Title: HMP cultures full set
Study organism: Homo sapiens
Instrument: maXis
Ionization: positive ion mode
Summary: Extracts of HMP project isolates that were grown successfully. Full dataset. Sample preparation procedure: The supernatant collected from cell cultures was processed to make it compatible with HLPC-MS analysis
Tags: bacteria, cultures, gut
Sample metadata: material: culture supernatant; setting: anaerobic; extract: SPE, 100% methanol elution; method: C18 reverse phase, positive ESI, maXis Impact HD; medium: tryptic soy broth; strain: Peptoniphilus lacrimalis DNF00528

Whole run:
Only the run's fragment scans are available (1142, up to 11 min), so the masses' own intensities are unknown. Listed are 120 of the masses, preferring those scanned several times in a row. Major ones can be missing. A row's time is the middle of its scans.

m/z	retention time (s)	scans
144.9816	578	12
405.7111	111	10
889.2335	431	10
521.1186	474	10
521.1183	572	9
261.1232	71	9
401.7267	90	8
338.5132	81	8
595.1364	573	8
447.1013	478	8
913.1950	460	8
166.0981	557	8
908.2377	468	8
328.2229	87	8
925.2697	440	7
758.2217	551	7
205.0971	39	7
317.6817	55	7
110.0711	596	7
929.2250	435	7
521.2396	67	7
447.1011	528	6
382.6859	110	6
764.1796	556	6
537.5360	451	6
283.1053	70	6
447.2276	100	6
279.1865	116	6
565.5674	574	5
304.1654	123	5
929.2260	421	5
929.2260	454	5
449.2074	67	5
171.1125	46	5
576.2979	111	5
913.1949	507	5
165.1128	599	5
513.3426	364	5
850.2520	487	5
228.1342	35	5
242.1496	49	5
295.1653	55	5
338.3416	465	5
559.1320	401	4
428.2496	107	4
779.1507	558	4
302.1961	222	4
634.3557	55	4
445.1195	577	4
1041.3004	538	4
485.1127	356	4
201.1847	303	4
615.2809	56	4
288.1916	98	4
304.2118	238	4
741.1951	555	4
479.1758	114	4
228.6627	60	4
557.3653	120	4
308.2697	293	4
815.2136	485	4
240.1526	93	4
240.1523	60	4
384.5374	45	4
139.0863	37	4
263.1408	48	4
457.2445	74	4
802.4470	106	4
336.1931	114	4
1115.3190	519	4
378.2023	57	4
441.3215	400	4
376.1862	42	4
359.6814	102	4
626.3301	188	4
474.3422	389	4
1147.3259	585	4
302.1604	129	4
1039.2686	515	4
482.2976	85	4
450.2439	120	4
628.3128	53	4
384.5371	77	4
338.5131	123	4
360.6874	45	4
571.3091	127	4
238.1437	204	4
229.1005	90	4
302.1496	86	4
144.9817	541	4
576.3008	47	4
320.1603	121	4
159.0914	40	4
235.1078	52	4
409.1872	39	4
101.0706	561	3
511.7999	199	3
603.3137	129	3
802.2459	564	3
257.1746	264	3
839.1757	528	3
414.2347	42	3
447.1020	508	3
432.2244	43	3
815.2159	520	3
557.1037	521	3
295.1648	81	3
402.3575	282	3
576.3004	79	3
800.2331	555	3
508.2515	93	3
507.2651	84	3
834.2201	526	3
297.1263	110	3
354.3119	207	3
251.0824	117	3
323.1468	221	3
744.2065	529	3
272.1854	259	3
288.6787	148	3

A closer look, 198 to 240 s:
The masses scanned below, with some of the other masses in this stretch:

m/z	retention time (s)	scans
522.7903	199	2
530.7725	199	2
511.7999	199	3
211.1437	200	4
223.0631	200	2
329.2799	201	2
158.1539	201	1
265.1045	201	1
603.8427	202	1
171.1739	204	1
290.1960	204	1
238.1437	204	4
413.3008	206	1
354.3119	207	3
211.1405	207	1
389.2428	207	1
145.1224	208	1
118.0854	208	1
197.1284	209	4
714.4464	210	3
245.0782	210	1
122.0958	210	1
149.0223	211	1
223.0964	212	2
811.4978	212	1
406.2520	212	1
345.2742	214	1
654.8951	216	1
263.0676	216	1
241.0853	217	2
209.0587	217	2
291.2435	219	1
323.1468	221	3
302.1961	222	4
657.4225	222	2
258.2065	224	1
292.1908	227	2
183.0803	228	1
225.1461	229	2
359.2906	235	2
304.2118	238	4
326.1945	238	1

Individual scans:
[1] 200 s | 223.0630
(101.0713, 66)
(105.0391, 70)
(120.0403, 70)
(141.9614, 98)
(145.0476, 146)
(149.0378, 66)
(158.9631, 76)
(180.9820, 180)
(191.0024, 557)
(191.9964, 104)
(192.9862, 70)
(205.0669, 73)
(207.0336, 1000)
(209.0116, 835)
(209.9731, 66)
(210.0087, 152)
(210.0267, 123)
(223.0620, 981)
Reads as siloxane background ion. A better scan would help confirm this. Confidence 0.93.

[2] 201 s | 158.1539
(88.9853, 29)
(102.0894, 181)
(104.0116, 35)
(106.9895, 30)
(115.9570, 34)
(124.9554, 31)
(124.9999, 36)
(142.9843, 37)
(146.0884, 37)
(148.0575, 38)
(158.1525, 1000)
Tentative composition C9H20NO+.

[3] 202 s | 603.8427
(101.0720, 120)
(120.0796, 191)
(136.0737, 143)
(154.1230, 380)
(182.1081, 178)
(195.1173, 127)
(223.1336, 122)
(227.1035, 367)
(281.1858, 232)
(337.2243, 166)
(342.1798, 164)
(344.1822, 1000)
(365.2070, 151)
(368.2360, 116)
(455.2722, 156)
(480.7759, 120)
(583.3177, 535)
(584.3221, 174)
Small ions: 154.1230 C9H16NO+.

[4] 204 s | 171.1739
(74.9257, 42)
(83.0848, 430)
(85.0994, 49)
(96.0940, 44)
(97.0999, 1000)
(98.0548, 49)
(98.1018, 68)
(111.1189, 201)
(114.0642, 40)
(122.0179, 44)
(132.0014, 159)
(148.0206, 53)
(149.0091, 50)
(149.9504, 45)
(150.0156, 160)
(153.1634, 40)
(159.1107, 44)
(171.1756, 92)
[M+H]+ of C11H22O; best candidate, uncertain: 2-Undecanone, CCCCCCCCCC(C)=O. Confidence 0.58.
Assigned peaks:
  83.0848 C6H11+ loss of C5H12O
  97.0999 C7H13+ loss of C4H10O
  153.1634 C11H21+ loss of H2O
  171.1756 precursor
Ranked candidates for C11H22O [M+H]+:
  2-Undecanone, CCCCCCCCCC(C)=O, p=58%
  something else, p=42%

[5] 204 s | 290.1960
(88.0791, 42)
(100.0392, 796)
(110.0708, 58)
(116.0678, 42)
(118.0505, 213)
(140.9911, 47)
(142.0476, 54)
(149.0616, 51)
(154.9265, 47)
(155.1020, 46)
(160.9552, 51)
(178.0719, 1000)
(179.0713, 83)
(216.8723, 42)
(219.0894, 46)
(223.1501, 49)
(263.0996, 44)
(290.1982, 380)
Tentative composition C14H28NO5+. Confidence 0.62.
Assigned peaks:
  100.0392 C4H6NO2+ loss of C10H22O3
  118.0505 C4H8NO3+ loss of C10H20O2
  290.1982 precursor

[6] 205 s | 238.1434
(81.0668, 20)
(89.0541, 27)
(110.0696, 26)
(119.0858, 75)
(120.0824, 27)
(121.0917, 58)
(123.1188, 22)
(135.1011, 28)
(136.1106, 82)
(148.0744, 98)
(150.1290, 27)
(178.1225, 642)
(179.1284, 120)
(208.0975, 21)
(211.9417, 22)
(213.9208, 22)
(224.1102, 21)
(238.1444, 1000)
C13H20NO3+; most likely C13H19NO3 as [M+H]+. No structure assigned. A better scan would help confirm this. Confidence 0.79.
Assigned peaks:
  119.0858 C9H11+ loss of C4H9NO3
  135.1011 C6H15O3+ loss of C7H5N
  136.1106 C9H14N+ loss of C4H6O3
  148.0744 C9H10NO+ loss of C4H10O2
  178.1225 C11H16NO+ loss of C2H4O2
  238.1444 precursor

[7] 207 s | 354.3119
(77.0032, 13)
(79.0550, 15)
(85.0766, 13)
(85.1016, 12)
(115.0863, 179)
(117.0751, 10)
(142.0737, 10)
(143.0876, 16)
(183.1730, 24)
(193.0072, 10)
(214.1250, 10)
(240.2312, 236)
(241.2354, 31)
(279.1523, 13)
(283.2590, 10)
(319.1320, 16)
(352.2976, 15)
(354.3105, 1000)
Small ions: 115.0863 C5H11N2O+, 85.1016 C6H13+, 85.0766 C4H9N2+, 79.0550 C6H7+. Candidate ion formulas, none certain: C20H40N3O2+, score 0.37.

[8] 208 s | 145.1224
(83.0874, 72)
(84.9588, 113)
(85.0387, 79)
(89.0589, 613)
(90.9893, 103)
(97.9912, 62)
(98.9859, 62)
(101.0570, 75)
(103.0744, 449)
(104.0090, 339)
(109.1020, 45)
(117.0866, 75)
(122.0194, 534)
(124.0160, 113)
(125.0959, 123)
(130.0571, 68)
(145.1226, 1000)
[M+H]+ of C8H16O2; best candidate, uncertain: octanoate, CCCCCCCC(=O)O.

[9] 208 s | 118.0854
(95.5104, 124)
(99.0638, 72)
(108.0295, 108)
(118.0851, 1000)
Tentative composition C5H12NO2+. A better scan would help confirm this.

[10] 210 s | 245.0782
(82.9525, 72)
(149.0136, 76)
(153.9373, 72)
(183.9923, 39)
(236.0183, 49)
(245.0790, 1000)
Tentative composition C12H14NaO4+.

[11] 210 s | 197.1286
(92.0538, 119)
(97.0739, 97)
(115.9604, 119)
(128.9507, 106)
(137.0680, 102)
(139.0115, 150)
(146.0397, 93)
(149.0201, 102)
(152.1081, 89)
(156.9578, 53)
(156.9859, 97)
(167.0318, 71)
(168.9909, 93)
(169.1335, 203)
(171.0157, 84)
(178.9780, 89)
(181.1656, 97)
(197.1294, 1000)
The ion is C10H17N2O2+. A better scan would help confirm this.

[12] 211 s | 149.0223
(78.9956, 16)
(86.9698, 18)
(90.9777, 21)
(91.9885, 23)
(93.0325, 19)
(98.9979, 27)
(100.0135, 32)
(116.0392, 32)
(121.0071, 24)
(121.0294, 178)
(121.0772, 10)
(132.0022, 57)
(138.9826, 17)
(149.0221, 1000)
The ion is C8H5O3+. A better scan would help confirm this.

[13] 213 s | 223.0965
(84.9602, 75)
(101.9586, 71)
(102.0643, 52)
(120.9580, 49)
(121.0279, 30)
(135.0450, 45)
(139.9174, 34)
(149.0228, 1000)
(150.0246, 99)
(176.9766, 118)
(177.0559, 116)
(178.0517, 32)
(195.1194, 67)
[M+H]+ of C12H14O4, probably Diethyl phthalate, CCOC(=O)c1ccccc1C(=O)OCC. A better scan would help confirm this. Confidence 0.80.
Assigned peaks:
  149.0228 C8H5O3+ loss of C4H10O
Ranked candidates for C12H14O4 [M+H]+:
  Diethyl phthalate, CCOC(=O)c1ccccc1C(=O)OCC, p=80%
  something else, p=20%

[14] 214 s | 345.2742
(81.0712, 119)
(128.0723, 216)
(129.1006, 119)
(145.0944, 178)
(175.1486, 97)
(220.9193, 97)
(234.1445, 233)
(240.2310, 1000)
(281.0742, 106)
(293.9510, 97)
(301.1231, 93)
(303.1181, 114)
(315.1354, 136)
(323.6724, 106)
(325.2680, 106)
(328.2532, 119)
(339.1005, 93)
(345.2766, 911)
Tentative composition C18H37N2O4+. A better scan would help confirm this.

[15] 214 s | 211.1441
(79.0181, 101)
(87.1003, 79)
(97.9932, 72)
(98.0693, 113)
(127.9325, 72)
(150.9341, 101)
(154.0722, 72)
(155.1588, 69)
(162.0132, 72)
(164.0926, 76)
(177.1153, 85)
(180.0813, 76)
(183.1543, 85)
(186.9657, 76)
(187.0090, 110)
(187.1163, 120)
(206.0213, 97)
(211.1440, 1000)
Tentative composition C11H19N2O2+.

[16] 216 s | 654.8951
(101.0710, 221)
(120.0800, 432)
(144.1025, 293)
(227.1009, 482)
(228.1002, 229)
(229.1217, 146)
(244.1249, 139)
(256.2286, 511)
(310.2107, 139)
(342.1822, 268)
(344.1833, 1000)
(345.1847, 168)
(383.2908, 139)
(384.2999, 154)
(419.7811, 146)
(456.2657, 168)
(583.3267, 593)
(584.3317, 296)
Small ions: 144.1025 C7H14NO2+, 120.0800 C8H10N+, 101.0710 C4H9N2O+.

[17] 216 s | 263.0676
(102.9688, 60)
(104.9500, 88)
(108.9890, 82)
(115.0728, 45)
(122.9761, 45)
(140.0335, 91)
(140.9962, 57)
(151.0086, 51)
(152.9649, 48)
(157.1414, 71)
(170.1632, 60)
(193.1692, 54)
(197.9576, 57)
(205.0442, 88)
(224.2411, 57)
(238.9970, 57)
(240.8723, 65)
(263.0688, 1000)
The ion is C15H12NaO3+. This ion alone may not settle the call.

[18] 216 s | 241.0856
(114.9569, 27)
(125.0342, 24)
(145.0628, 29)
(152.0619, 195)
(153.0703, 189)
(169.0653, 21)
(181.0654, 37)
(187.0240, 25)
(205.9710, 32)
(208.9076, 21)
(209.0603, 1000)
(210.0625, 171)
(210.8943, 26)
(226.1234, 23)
The ion is C15H13O3+. A better scan would help confirm this. Confidence 0.95.
Assigned peaks:
  152.0619 C12H8+•
  153.0703 C12H9+ loss of C3H4O3
  209.0603 C14H9O2+ loss of CH4O
Ranked candidates for C15H12O3 [M+H]+:
  Methyl 2-benzoylbenzoate, COC(=O)c1ccccc1C(=O)c1ccccc1, p=47%
  something else, p=53%

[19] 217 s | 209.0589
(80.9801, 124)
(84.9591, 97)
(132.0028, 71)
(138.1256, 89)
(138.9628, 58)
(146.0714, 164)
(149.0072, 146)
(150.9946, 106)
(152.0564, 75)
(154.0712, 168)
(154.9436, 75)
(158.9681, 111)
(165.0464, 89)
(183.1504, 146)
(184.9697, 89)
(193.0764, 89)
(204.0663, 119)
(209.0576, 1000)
The ion is C14H9O2+. A better scan would help confirm this. Some main peaks are unassigned, so the spectrum may be mixed.

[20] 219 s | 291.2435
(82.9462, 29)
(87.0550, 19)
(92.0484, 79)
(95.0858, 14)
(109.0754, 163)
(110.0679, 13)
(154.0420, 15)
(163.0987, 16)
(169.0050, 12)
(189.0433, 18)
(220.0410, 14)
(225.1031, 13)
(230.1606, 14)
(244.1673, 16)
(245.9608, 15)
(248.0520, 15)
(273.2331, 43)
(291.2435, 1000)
C18H31N2O+; most likely C18H30N2O as [M+H]+. No structure assigned. Confidence 0.81.
Assigned peaks:
  87.0550 C3H7N2O+
  92.0484 C6H6N+ loss of C12H25NO
  95.0858 C7H11+ loss of C11H20N2O
  109.0754 C6H9N2+ loss of C12H22O
  273.2331 C18H29N2+ loss of H2O
  291.2435 precursor
Ranked candidates for C18H30N2O [M+H]+:
  N-(pyridin-3-ylmethyl)dodecanamide, CCCCCCCCCCCC(=O)NCc1cccnc1, p=19%
  N-(pyridin-2-ylmethyl)dodecanamide, CCCCCCCCCCCC(=O)NCc1ccccn1, p=16%
  N-(pyridin-4-ylmethyl)dodecanamide, CCCCCCCCCCCC(=O)NCc1ccncc1, p=10%
  N-(4-aminophenyl)dodecanamide, CCCCCCCCCCCC(=O)Nc1ccc(N)cc1, p=10%
  N-(5-methyl-2-pyridinyl)dodecanamide, CCCCCCCCCCCC(=O)Nc1ccc(C)cn1, p=5%
  something else, p=40%

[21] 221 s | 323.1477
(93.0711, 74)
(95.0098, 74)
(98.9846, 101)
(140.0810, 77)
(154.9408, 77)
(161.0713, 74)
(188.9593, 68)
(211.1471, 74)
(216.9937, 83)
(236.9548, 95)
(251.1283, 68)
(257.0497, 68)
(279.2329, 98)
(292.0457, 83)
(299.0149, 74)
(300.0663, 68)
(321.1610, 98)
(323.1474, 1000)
Tentative composition C17H23O6+. This spectrum alone may not be enough to confirm it.

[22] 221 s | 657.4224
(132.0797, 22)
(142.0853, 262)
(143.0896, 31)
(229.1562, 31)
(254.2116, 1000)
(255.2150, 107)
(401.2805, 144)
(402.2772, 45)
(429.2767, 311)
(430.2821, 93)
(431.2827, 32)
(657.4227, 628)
Tentative composition C36H57N4O7+. Confidence 0.57.
Assigned peaks:
  142.0853 C7H12NO2+
  254.2116 C15H28NO2+
  402.2772 C28H36NO+
  429.2767 C25H37N2O4+
  657.4227 precursor

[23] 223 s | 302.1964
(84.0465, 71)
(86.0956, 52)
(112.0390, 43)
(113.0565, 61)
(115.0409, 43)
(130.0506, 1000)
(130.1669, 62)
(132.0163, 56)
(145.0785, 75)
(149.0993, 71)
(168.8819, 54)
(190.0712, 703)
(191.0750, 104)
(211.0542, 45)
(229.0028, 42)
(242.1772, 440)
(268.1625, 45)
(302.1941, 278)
C15H28NO5+; most likely C15H27NO5 as [M+H]+. No structure assigned. Confidence 0.81.
Assigned peaks:
  86.0956 C5H12N+
  112.0390 C5H6NO2+ loss of C10H22O3
  130.0506 C5H8NO3+ loss of C10H20O2
  190.0712 C7H12NO5+ loss of C8H16
  302.1941 precursor

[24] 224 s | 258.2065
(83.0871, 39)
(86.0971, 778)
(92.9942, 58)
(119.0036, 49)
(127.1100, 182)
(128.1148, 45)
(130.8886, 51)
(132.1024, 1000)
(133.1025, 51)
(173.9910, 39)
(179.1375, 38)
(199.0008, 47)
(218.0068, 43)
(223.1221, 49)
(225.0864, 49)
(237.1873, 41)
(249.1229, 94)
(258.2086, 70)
C14H28NO3+; most likely C14H27NO3 as [M+H]+. No structure assigned. A better scan would help confirm this. Confidence 0.92.
Assigned peaks:
  86.0971 C5H12N+ loss of C9H16O3
  132.1024 C6H14NO2+ loss of C8H14O
  258.2086 precursor
Ranked candidates for C14H27NO3 [M+H]+:
  Leu-C8:0, CCCCCCCC(=O)NC(CC(C)C)C(=O)O, p=31%
  3-methyl-2-(octanoylamino)pentanoic acid, CCCCCCCC(=O)NC(C(=O)O)C(C)CC (in silico), p=4%
  something else, p=65%

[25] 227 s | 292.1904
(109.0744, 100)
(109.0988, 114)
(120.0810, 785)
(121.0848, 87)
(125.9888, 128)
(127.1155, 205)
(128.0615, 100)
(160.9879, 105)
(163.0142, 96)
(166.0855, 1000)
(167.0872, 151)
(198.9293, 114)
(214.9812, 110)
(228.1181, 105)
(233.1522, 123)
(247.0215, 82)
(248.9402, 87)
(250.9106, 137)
[M+H]+ of C17H25NO3; probably Phe-C8:0, CCCCCCCC(=O)NC(Cc1ccccc1)C(=O)O or a near isomer. A better scan would help confirm this. Confidence 0.70.
Assigned peaks:
  120.0810 C8H10N+ loss of C9H16O3
  128.0615 C10H8+•
  166.0855 C9H12NO2+ loss of C8H14O
  233.1522 C15H21O2+ loss of C2H5NO
Ranked candidates for C17H25NO3 [M+H]+:
  Phe-C8:0, CCCCCCCC(=O)NC(Cc1ccccc1)C(=O)O, p=38%
  something else, p=62%

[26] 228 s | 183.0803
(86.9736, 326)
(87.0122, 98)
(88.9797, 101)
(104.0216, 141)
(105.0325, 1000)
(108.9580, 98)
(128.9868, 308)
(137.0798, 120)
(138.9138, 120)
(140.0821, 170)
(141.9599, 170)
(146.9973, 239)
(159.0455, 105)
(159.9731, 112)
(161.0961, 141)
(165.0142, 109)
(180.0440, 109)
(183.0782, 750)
Mass differences fit C6H6 to 105.0325.

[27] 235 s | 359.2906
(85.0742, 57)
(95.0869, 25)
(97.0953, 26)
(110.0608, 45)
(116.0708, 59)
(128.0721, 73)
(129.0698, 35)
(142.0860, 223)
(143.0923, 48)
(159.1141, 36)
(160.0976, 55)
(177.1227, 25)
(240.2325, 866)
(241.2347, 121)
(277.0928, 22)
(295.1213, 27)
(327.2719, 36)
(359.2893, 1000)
Small ions: 116.0708 C5H10NO2+, 110.0608 C6H8NO+. Candidate ion formulas, none certain: C19H39N2O4+, score 0.40.

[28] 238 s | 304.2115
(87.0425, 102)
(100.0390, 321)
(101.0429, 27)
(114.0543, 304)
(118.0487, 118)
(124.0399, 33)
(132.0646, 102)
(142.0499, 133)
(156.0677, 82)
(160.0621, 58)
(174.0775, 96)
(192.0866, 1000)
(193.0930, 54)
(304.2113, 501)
C15H30NO5+; most likely C15H29NO5 as [M+H]+. No structure assigned. Confidence 0.82.
Assigned peaks:
  100.0390 C4H6NO2+
  114.0543 C5H8NO2+ loss of C10H22O3
  118.0487 C4H8NO3+ loss of C11H22O2
  132.0646 C5H10NO3+ loss of C10H20O2
  142.0499 C6H8NO3+
  192.0866 C7H14NO5+ loss of C8H16
  304.2113 precursor

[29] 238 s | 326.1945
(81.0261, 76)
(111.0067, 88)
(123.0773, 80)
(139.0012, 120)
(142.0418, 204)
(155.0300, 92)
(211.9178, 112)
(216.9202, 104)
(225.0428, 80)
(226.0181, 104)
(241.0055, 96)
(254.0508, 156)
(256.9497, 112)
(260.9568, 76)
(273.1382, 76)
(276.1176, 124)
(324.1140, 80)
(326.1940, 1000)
Elutes with scan 28, and together they fit one molecule, C15H29NO5, as [M+H]+ there and [M+Na]+ here. So this ion is probably C15H29NNaO5+.

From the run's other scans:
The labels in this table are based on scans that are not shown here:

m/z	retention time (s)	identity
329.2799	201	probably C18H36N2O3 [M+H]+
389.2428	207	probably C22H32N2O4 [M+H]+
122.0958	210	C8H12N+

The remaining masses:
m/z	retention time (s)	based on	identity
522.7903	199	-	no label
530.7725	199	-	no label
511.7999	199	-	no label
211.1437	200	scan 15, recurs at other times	tentatively C11H19N2O2+ (perhaps background, or a peak's tail)
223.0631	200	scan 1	probably a siloxane background ion
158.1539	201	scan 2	tentatively C9H20NO+
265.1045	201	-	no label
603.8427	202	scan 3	no label
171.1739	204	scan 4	tentatively 2-Undecanone, C11H22O [M+H]+
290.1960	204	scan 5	tentatively C14H28NO5+
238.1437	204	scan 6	probably C13H19NO3 [M+H]+
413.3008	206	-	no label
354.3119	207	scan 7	no label
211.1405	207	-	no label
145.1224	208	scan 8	tentatively octanoate, C8H16O2 [M+H]+
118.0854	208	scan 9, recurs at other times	tentatively C5H12NO2+ (perhaps background, or a peak's tail)
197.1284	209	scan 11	probably C10H17N2O2+
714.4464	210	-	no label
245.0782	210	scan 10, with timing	probably [M+Na]+ of the molecule that gives 223.0964 (likely Diethyl phthalate), usually a lab contaminant
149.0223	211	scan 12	probably C8H5O3+
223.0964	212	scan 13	likely Diethyl phthalate, C12H14O4 [M+H]+, usually a lab contaminant
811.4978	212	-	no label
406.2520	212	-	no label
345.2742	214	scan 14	tentatively C18H37N2O4+
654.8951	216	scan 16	no label
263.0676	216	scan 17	probably C15H12NaO3+
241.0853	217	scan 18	probably C15H13O3+
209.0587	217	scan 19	probably C14H9O2+ (the spectrum may be mixed)
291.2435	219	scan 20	probably C18H30N2O [M+H]+
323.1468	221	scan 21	tentatively C17H23O6+
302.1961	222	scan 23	probably C15H27NO5 [M+H]+
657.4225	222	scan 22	tentatively C36H57N4O7+
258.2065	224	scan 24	probably C14H27NO3 [M+H]+
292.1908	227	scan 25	likely Phe-C8:0 or an isomer, C17H25NO3 [M+H]+
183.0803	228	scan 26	no label
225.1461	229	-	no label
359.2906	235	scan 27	no label
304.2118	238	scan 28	probably C15H29NO5 [M+H]+
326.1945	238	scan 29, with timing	probably [M+Na]+ of the molecule that gives 304.2118 (C15H29NO5)

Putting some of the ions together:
- At 212 s, 2 masses probably come from one molecule, likely Diethyl phthalate (C12H14O4), usually a lab contaminant: 223.0964 [M+H]+ and 245.0782 [M+Na]+.
- At 238 s, 2 masses probably come from one molecule, C15H29NO5: 304.2118 [M+H]+ and 326.1945 [M+Na]+.